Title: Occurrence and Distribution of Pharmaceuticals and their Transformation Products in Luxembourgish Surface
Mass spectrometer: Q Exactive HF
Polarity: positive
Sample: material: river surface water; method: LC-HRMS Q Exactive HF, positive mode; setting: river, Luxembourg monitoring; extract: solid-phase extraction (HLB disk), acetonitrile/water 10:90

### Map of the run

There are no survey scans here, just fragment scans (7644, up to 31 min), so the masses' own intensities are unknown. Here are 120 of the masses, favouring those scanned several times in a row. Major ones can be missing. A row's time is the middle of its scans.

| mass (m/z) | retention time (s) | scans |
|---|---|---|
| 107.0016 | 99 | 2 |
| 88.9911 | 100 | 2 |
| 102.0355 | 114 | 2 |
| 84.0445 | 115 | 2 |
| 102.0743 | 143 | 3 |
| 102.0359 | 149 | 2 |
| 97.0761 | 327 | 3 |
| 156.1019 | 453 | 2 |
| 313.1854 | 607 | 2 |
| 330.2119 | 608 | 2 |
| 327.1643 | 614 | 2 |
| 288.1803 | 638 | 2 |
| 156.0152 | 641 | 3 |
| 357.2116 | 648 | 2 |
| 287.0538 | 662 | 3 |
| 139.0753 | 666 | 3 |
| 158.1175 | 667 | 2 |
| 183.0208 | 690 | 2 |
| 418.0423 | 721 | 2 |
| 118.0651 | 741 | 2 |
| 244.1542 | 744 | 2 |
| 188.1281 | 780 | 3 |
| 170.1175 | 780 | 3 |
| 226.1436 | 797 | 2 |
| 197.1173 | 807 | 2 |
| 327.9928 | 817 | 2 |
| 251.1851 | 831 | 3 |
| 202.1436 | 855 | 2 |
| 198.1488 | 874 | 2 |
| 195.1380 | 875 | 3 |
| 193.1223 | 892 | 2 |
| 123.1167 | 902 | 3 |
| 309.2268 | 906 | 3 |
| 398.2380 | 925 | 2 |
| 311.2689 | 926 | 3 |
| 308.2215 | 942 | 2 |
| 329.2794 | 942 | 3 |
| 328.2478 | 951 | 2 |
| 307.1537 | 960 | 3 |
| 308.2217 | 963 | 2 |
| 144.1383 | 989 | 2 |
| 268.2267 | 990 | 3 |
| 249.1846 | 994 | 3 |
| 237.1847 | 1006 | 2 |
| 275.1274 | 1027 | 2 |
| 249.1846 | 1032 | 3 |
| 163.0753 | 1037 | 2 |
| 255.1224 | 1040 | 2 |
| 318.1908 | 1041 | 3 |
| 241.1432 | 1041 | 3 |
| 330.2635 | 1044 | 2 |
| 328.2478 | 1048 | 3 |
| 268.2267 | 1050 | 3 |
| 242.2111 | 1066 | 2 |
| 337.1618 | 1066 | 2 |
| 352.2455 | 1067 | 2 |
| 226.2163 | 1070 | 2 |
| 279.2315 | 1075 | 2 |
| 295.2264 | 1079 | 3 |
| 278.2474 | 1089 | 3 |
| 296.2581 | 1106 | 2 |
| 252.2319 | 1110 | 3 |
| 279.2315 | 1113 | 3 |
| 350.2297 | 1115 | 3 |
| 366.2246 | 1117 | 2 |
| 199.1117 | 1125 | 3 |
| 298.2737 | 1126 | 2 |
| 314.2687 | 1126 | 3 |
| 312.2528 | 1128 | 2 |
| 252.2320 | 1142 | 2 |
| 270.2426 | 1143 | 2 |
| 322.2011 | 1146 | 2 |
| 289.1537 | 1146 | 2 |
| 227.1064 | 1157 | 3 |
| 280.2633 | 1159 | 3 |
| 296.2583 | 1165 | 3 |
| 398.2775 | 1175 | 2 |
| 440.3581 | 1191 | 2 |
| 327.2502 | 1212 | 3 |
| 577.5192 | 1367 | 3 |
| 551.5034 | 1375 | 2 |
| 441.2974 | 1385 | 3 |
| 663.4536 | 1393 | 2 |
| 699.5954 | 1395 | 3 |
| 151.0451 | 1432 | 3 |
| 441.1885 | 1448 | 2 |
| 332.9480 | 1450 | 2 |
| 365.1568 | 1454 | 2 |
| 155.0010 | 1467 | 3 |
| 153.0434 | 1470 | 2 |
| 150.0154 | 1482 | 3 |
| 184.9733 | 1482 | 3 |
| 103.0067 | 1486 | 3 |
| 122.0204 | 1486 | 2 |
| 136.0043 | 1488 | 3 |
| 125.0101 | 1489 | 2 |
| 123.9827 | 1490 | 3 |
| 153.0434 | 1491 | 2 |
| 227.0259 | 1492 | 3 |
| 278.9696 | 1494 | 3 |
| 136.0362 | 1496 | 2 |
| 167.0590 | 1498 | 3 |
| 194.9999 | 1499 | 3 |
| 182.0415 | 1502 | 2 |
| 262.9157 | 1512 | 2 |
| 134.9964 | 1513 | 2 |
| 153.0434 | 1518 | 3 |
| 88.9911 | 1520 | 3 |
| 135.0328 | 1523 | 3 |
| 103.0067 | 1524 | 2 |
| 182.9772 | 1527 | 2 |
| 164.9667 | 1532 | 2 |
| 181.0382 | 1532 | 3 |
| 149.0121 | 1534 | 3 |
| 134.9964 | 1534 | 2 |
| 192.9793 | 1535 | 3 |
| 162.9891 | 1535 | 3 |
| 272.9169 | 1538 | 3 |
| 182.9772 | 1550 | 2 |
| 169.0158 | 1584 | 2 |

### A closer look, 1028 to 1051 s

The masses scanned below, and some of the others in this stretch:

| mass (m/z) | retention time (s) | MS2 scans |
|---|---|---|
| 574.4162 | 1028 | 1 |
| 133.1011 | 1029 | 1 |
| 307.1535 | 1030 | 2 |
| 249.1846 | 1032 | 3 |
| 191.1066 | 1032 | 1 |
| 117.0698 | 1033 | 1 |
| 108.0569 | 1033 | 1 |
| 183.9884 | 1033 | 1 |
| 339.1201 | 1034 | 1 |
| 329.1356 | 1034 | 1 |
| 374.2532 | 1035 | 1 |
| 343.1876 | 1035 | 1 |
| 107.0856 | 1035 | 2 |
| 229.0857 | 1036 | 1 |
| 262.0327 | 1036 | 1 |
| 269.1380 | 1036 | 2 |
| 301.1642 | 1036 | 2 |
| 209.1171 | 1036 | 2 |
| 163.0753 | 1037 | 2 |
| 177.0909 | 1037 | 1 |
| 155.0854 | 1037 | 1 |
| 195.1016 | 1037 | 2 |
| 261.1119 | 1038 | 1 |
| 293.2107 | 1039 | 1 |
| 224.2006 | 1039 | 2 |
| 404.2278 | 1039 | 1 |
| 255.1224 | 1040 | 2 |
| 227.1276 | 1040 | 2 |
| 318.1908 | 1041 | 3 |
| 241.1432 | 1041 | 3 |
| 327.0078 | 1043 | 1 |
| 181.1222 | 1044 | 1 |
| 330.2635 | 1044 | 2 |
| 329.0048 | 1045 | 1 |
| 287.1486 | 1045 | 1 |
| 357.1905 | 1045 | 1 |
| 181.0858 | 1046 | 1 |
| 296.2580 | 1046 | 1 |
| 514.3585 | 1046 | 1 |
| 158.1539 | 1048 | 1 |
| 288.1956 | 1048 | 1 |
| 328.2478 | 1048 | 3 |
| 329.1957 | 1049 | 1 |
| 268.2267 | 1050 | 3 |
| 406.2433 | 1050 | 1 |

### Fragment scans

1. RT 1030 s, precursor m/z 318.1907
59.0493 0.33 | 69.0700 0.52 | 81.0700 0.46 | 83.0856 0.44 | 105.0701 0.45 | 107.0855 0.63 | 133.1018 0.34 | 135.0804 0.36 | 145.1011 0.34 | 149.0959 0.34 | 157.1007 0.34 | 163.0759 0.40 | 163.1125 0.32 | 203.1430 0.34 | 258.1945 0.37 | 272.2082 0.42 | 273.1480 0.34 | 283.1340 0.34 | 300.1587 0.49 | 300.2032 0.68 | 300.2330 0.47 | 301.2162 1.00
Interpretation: Tentative composition C15H28NO6+. This ion alone may not settle the call.
Peak assignments: 59.0493 C3H7O+; 69.0700 C5H9+; 81.0700 C6H9+; 83.0856 C6H11+; 105.0701 C8H9+; 107.0855 C8H11+; 133.1018 C10H13+; 135.0804 C9H11O+; 145.1011 C11H13+; 149.0959 C10H13O+; 157.1007 C12H13+; 163.0759 C10H11O2+; 163.1125 C11H15O+; 203.1430 C14H19O+; 300.1587 C15H24O6+•

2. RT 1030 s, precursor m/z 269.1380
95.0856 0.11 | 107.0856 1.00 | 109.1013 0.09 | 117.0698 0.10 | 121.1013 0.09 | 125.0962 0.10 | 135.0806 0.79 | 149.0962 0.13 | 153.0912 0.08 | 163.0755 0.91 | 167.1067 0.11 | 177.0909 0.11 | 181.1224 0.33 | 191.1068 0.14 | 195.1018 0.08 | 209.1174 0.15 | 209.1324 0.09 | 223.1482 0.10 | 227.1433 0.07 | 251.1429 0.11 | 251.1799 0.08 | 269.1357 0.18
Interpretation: Tentative composition C14H21O5+. A better scan would help confirm this.
Peak assignments: 95.0856 C7H11+; 107.0856 C8H11+; 109.1013 C8H13+; 117.0698 C9H9+; 121.1013 C9H13+; 125.0962 C8H13O+; 135.0806 C9H11O+; 149.0962 C10H13O+; 153.0912 C9H13O2+; 163.0755 C10H11O2+; 167.1067 C10H15O2+; 177.0909 C11H13O2+ (loss of C3H8O3); 181.1224 C11H17O2+ (loss of C3H4O3); 191.1068 C12H15O2+ (loss of C2H6O3); 195.1018 C11H15O3+ (loss of C3H6O2); 209.1174 C12H17O3+ (loss of C2H4O2); 269.1357 C14H21O5+ (precursor)

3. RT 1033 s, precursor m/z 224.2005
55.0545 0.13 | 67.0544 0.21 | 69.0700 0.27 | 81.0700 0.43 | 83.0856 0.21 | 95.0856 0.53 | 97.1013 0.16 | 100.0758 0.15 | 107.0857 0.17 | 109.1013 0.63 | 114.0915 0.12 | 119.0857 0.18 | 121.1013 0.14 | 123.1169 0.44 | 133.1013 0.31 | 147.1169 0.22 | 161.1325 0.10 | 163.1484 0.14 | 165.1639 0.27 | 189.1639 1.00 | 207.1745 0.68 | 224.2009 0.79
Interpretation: Composition C14H26NO+; not identified further.
Peak assignments: 55.0545 C4H7+; 67.0544 C5H7+; 69.0700 C5H9+; 81.0700 C6H9+; 83.0856 C6H11+; 95.0856 C7H11+; 97.1013 C7H13+; 100.0758 C5H10NO+; 107.0857 C8H11+; 109.1013 C8H13+; 114.0915 C6H12NO+; 119.0857 C9H11+; 121.1013 C9H13+; 123.1169 C9H15+; 147.1169 C11H15+; 161.1325 C12H17+; 163.1484 C12H19+ (loss of C2H7NO); 165.1639 C12H21+ (loss of C2H5NO); 189.1639 C14H21+ (loss of H2O + NH3); 207.1745 C14H23O+ (loss of NH3); 224.2009 C14H26NO+ (precursor)

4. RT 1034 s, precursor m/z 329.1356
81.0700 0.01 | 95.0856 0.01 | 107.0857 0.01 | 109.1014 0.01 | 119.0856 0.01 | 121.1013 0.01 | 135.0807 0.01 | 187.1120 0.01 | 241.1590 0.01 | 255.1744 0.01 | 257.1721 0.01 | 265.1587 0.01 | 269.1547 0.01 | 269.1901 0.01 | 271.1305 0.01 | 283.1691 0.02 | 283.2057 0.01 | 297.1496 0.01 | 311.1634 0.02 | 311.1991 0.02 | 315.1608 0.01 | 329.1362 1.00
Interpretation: Tentative composition C17H22NaO5+. This ion alone may not settle the call.

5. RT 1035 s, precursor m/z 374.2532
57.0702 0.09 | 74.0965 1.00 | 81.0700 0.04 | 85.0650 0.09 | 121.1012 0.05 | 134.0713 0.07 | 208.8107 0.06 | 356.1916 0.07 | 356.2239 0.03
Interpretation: Formula candidates: C19H36NO6+, score 0.44. Small ions: 134.0713 C7H8N3+, 85.0650 C5H9O+, 74.0965 C4H12N+, 57.0702 C4H9+.

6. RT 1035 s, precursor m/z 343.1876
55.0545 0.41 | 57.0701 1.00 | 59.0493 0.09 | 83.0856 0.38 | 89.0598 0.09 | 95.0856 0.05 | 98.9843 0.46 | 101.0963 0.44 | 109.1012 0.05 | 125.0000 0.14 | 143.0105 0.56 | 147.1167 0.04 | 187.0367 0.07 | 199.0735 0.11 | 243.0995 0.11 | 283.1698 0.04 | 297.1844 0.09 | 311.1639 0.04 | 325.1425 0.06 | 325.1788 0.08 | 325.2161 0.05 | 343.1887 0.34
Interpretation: Ion C14H32O7P+, likely [M+H]+ of C14H31O7P; structure open.
Peak assignments: 55.0545 C4H7+; 57.0701 C4H9+; 59.0493 C3H7O+; 83.0856 C6H11+; 89.0598 C4H9O2+; 95.0856 C7H11+; 98.9843 H4O4P+; 101.0963 C6H13O+; 109.1012 C8H13+; 125.0000 C2H6O4P+; 143.0105 C2H8O5P+; 187.0367 C4H12O6P+; 199.0735 C6H16O5P+; 243.0995 C8H20O6P+; 297.1844 C13H30O5P+ (loss of CH2O2); 325.1788 C14H30O6P+ (loss of H2O); 343.1887 C14H32O7P+ (precursor)

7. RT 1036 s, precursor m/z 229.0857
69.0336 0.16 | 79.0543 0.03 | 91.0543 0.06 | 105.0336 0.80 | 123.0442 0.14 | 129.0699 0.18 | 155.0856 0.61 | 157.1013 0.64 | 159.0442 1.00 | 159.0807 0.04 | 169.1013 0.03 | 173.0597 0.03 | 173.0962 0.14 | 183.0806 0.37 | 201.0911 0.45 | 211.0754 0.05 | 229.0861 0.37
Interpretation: Composition C14H13O3+; not identified further.
Peak assignments: 69.0336 C4H5O+; 91.0543 C7H7+; 105.0336 C7H5O+; 123.0442 C7H7O2+; 129.0699 C10H9+; 155.0856 C12H11+ (loss of C2H2O3); 157.1013 C12H13+ (loss of C2O3); 159.0442 C10H7O2+ (loss of C4H6O); 173.0962 C12H13O+ (loss of C2O2); 183.0806 C13H11O+ (loss of CH2O2); 201.0911 C13H13O2+ (loss of CO); 211.0754 C14H11O2+ (loss of H2O); 229.0861 C14H13O3+ (precursor)

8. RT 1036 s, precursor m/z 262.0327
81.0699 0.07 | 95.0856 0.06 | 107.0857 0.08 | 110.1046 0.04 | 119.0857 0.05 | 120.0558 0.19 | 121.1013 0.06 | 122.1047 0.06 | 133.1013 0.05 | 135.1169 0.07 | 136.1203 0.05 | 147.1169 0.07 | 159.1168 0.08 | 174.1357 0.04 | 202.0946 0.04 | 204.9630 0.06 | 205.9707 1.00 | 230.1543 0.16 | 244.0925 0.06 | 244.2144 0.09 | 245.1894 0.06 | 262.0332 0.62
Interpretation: Ion C11H13NNaOS2+, likely [M+Na]+ of C11H13NOS2; structure open. Likely class: Benzothiazoles. This ion alone may not settle the call.
Peak assignments: 81.0699 C6H9+; 95.0856 C7H11+; 107.0857 C8H11+; 119.0857 C9H11+; 121.1013 C9H13+; 133.1013 C10H13+; 205.9707 C7H5NNaOS2+ (loss of C4H8); 262.0332 C11H13NNaOS2+ (precursor)

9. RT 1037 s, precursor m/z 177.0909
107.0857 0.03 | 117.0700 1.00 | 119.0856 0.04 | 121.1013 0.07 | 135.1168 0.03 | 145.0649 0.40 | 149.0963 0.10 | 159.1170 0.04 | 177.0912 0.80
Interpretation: Composition C11H13O2+; not identified further.
Peak assignments: 117.0700 C9H9+ (loss of C2H4O2); 121.1013 C9H13+ (loss of C2O2); 145.0649 C10H9O+ (loss of CH4O); 149.0963 C10H13O+ (loss of CO); 177.0912 C11H13O2+ (precursor)

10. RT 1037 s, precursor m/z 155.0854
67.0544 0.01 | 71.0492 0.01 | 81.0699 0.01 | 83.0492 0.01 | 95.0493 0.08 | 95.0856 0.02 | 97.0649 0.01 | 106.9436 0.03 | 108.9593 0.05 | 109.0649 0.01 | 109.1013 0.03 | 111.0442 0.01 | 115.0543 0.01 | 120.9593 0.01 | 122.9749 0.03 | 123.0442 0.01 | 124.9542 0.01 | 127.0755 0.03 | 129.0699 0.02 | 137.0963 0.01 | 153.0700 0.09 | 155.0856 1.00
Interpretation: Composition C12H11+; not identified further. Possibly formed in the source.

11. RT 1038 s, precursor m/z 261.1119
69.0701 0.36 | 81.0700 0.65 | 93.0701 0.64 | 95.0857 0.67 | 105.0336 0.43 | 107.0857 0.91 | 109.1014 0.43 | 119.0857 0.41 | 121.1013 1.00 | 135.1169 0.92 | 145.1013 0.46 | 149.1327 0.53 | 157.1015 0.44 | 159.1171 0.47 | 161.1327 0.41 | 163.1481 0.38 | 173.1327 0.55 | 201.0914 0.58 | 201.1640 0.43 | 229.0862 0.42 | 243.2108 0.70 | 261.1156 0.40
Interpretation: Composition C15H17O4+; not identified further.
Peak assignments: 69.0701 C5H9+; 81.0700 C6H9+; 93.0701 C7H9+; 95.0857 C7H11+; 105.0336 C7H5O+; 107.0857 C8H11+; 109.1014 C8H13+; 119.0857 C9H11+; 121.1013 C9H13+; 145.1013 C11H13+; 157.1015 C12H13+; 159.1171 C12H15+; 161.1327 C12H17+ (loss of C3O4); 173.1327 C13H17+ (loss of C2O4); 201.0914 C13H13O2+ (loss of C2H4O2); 229.0862 C14H13O3+ (loss of CH4O); 261.1156 C15H17O4+ (precursor)

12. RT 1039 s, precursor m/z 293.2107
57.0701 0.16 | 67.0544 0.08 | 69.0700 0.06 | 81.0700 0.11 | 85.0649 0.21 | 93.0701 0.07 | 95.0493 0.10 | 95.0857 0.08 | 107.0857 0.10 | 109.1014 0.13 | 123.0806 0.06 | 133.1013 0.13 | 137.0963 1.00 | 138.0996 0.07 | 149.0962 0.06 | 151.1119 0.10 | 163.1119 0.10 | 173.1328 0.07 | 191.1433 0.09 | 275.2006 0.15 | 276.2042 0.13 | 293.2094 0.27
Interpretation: Composition C18H29O3+; not identified further.
Peak assignments: 57.0701 C4H9+; 67.0544 C5H7+; 69.0700 C5H9+; 81.0700 C6H9+; 85.0649 C5H9O+; 93.0701 C7H9+; 95.0493 C6H7O+; 95.0857 C7H11+; 107.0857 C8H11+; 109.1014 C8H13+; 123.0806 C8H11O+; 133.1013 C10H13+; 137.0963 C9H13O+; 149.0962 C10H13O+; 151.1119 C10H15O+; 163.1119 C11H15O+; 173.1328 C13H17+; 191.1433 C13H19O+; 275.2006 C18H27O2+ (loss of H2O); 293.2094 C18H29O3+ (precursor)

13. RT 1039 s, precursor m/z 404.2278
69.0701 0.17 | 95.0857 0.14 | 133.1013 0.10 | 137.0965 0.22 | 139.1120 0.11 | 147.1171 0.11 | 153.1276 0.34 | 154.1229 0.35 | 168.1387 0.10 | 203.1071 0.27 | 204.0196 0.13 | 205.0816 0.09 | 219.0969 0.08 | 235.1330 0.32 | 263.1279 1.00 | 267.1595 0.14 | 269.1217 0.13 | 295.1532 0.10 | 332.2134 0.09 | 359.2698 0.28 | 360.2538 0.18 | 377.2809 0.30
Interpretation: Small ions: 168.1387 C10H18NO+, 154.1229 C9H16NO+, 153.1276 C10H17O+, 147.1171 C11H15+, 139.1120 C9H15O+, 137.0965 C9H13O+, 133.1013 C10H13+, 95.0857 C7H11+, 69.0701 C5H9+.

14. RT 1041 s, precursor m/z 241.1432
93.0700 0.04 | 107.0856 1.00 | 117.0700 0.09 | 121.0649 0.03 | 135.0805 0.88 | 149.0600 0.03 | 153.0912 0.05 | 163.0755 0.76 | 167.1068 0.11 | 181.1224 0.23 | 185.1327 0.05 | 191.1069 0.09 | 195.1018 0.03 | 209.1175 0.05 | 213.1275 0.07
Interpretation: Ion C13H21O4+, likely [M+H]+ of C13H20O4; structure open.
Peak assignments: 107.0856 C8H11+; 117.0700 C9H9+; 135.0805 C9H11O+; 153.0912 C9H13O2+ (loss of C4H8O2); 163.0755 C10H11O2+; 167.1068 C10H15O2+ (loss of C3H6O2); 181.1224 C11H17O2+ (loss of C2H4O2); 191.1069 C12H15O2+; 209.1175 C12H17O3+ (loss of CH4O)

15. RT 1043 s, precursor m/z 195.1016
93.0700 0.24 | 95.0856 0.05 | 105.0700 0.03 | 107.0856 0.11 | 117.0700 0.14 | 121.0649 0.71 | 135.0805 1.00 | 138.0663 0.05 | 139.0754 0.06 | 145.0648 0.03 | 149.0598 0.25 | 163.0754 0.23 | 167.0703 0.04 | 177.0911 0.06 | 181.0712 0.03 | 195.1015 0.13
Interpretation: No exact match. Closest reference: Vanylglycol, COc1cc(C(O)CO)ccc1O ([M+H-H2O]+ 167.0703), shifted by +28.0313 (+C2H4). Ion formula C11H15O3+. The formula is firmer than the structure.
Peak assignments: 107.0856 C8H11+ (loss of C3H4O3); 121.0649 C8H9O+ (loss of C3H6O2); 135.0805 C9H11O+ (loss of C2H4O2); 139.0754 C8H11O2+ (loss of C3H4O); 149.0598 C9H9O2+ (loss of C2H6O); 163.0754 C10H11O2+ (loss of CH4O); 167.0703 C9H11O3+ (loss of C2H4); 177.0911 C11H13O2+ (loss of H2O); 195.1015 C11H15O3+ (precursor)

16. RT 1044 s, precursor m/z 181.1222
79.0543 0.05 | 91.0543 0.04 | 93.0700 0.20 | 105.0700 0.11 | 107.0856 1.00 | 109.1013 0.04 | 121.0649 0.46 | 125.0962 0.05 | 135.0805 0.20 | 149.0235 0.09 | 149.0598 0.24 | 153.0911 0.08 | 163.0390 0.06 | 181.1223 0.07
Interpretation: Composition C11H17O2+; not identified further.
Peak assignments: 79.0543 C6H7+; 93.0700 C7H9+ (loss of C4H8O2); 105.0700 C8H9+ (loss of C3H8O2); 107.0856 C8H11+ (loss of C3H6O2); 121.0649 C8H9O+ (loss of C3H8O); 125.0962 C8H13O+ (loss of C3H4O); 135.0805 C9H11O+ (loss of C2H6O); 153.0911 C9H13O2+ (loss of C2H4); 181.1223 C11H17O2+ (precursor)

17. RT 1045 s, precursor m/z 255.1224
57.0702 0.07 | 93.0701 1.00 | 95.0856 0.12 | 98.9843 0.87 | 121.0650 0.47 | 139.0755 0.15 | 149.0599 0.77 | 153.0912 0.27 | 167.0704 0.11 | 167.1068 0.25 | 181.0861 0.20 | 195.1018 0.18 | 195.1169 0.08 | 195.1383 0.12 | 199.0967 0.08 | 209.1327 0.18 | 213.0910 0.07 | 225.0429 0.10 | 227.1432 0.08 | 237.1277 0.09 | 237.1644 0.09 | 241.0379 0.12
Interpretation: Ion C13H19O5+, likely [M+H]+ of C13H18O5; structure open. A better scan would help confirm this.
Peak assignments: 57.0702 C4H9+; 93.0701 C7H9+; 95.0856 C7H11+; 121.0650 C8H9O+; 139.0755 C8H11O2+; 149.0599 C9H9O2+; 153.0912 C9H13O2+; 167.0704 C9H11O3+ (loss of C4H8O2); 167.1068 C10H15O2+ (loss of C3H4O3); 181.0861 C10H13O3+ (loss of C3H6O2); 195.1018 C11H15O3+ (loss of C2H4O2); 199.0967 C10H15O4+ (loss of C3H4O)

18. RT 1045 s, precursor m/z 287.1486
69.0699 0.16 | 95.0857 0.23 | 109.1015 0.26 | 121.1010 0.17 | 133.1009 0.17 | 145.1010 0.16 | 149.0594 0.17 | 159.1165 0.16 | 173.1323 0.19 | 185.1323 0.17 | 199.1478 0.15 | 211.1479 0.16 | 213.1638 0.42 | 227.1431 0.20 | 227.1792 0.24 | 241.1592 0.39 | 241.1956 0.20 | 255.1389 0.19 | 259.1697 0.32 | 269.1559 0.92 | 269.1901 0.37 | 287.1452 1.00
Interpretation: Tentative composition C14H23O6+. This ion alone may not settle the call.

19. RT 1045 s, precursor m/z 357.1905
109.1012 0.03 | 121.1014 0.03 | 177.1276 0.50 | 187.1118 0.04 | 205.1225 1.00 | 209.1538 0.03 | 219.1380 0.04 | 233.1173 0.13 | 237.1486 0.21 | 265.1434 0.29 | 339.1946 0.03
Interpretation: Ion C18H29O7+, likely [M+H]+ of C18H28O7; structure open.
Peak assignments: 177.1276 C12H17O+; 205.1225 C13H17O2+; 237.1486 C14H21O3+; 265.1434 C15H21O4+ (loss of C3H8O3)

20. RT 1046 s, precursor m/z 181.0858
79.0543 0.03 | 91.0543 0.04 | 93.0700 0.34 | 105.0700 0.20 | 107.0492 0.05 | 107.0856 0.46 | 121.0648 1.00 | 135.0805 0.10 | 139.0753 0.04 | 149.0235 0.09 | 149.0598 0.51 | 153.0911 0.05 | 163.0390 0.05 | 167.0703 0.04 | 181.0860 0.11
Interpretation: Composition C10H13O3+; not identified further.
Peak assignments: 91.0543 C7H7+ (loss of C3H6O3); 93.0700 C7H9+ (loss of C3H4O3); 105.0700 C8H9+ (loss of C2H4O3); 107.0492 C7H7O+ (loss of C3H6O2); 107.0856 C8H11+ (loss of C2H2O3); 121.0648 C8H9O+ (loss of C2H4O2); 135.0805 C9H11O+ (loss of CH2O2); 149.0598 C9H9O2+ (loss of CH4O); 153.0911 C9H13O2+ (loss of CO); 181.0860 C10H13O3+ (precursor)

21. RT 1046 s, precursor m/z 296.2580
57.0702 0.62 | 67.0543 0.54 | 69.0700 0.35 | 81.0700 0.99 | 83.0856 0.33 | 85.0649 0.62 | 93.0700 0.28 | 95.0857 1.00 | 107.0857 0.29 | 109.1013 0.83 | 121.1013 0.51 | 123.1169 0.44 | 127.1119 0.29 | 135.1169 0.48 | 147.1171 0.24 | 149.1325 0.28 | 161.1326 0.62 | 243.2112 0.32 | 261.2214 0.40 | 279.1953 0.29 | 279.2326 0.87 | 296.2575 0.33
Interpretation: Composition C18H34NO2+; not identified further.
Peak assignments: 57.0702 C4H9+; 67.0543 C5H7+; 69.0700 C5H9+; 81.0700 C6H9+; 83.0856 C6H11+; 85.0649 C5H9O+; 93.0700 C7H9+; 95.0857 C7H11+; 107.0857 C8H11+; 109.1013 C8H13+; 121.1013 C9H13+; 123.1169 C9H15+; 127.1119 C8H15O+; 135.1169 C10H15+; 147.1171 C11H15+; 149.1325 C11H17+; 161.1326 C12H17+; 243.2112 C18H27+ (loss of 2 H2O + NH3); 261.2214 C18H29O+ (loss of H2O + NH3); 279.2326 C18H31O2+ (loss of NH3); 296.2575 C18H34NO2+ (precursor)

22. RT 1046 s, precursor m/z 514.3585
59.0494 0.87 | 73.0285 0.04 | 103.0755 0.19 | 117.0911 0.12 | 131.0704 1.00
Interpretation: Ion C24H52NO10+, likely [M+NH4]+ of C24H48O10; structure open.
Peak assignments: 59.0494 C3H7O+; 73.0285 C3H5O2+; 103.0755 C5H11O2+; 117.0911 C6H13O2+; 131.0704 C6H11O3+
Possible structures for C24H48O10 [M+NH4]+ (probability): CC(O)COC(C)COC(C)COC(C)COC(C)COC(C)COC(C)COC(C)C(=O)O (in silico) 0.16; CC(O)COC(C)COC(C)COC(C)C(=O)OC(C)COC(C)COC(C)COC(C)CO 0.08; CC(O)COC(C)COC(C)COC(C)COC(C)COC(C)COC(C)COCCC(=O)O 0.04; none of these 0.72

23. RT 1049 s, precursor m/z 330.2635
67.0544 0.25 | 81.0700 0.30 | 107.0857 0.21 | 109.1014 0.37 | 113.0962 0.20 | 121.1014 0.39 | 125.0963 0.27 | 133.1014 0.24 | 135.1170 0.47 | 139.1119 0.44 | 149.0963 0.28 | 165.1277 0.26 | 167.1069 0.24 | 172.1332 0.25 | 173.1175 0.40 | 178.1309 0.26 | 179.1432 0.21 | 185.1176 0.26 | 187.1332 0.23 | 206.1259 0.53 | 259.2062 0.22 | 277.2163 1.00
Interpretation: Composition C18H36NO4+; not identified further.
Peak assignments: 67.0544 C5H7+; 81.0700 C6H9+; 107.0857 C8H11+; 109.1014 C8H13+; 113.0962 C7H13O+; 121.1014 C9H13+; 125.0963 C8H13O+; 133.1014 C10H13+; 135.1170 C10H15+; 139.1119 C9H15O+; 149.0963 C10H13O+; 165.1277 C11H17O+; 167.1069 C10H15O2+; 172.1332 C9H18NO2+; 173.1175 C9H17O3+; 179.1432 C12H19O+; 185.1176 C10H17O3+; 187.1332 C10H19O3+; 259.2062 C18H27O+; 277.2163 C18H29O2+ (loss of 2 H2O + NH3)

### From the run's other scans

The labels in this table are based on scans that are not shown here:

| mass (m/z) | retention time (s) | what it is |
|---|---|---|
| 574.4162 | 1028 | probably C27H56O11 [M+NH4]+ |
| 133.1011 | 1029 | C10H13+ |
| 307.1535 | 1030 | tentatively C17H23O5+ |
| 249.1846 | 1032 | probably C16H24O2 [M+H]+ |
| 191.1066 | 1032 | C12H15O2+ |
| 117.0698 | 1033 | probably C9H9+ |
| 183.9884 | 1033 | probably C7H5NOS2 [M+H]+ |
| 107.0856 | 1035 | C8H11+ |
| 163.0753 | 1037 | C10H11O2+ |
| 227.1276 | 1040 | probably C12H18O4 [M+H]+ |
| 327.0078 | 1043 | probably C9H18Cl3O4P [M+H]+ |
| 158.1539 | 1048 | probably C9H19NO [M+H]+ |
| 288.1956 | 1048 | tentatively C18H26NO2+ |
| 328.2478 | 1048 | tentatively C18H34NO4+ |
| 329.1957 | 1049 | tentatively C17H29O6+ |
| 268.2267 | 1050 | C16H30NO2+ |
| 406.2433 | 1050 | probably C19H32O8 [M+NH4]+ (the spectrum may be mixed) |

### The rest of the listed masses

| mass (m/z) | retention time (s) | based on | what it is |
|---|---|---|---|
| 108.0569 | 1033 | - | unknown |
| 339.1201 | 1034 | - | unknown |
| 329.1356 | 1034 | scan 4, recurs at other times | tentatively C17H22NaO5+ (perhaps background, or a peak's tail) |
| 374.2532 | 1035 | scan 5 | unknown |
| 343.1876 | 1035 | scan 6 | probably C14H31O7P [M+H]+ |
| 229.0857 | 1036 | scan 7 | C14H13O3+ |
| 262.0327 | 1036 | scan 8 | probably C11H13NOS2 [M+Na]+ |
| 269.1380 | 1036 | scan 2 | tentatively C14H21O5+ |
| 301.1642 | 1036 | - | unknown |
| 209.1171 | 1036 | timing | probably [M+H-H2O]+ of the molecule that gives 227.1276 (C12H18O4) |
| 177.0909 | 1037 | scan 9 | C11H13O2+ |
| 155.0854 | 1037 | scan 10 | probably C12H11+ |
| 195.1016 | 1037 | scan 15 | C11H15O3+ |
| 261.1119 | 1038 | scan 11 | C15H17O4+ |
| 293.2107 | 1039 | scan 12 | C18H29O3+ |
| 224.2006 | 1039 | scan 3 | C14H26NO+ |
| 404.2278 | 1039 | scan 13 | unknown |
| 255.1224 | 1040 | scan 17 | probably C13H18O5 [M+H]+ |
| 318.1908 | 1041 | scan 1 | tentatively C15H28NO6+ |
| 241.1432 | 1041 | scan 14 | probably C13H20O4 [M+H]+ |
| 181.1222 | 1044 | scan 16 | C11H17O2+ |
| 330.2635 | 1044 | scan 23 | C18H36NO4+ |
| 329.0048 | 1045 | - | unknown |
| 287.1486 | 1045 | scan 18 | tentatively C14H23O6+ |
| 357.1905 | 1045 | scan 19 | probably C18H28O7 [M+H]+ |
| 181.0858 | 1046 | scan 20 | C10H13O3+ |
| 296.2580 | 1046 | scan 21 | C18H34NO2+ |
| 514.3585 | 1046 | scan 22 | probably C24H48O10 [M+NH4]+ |

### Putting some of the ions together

- At 1040 s, 2 masses probably come from one molecule, C12H18O4: 227.1276 [M+H]+ and 209.1171 [M+H-H2O]+.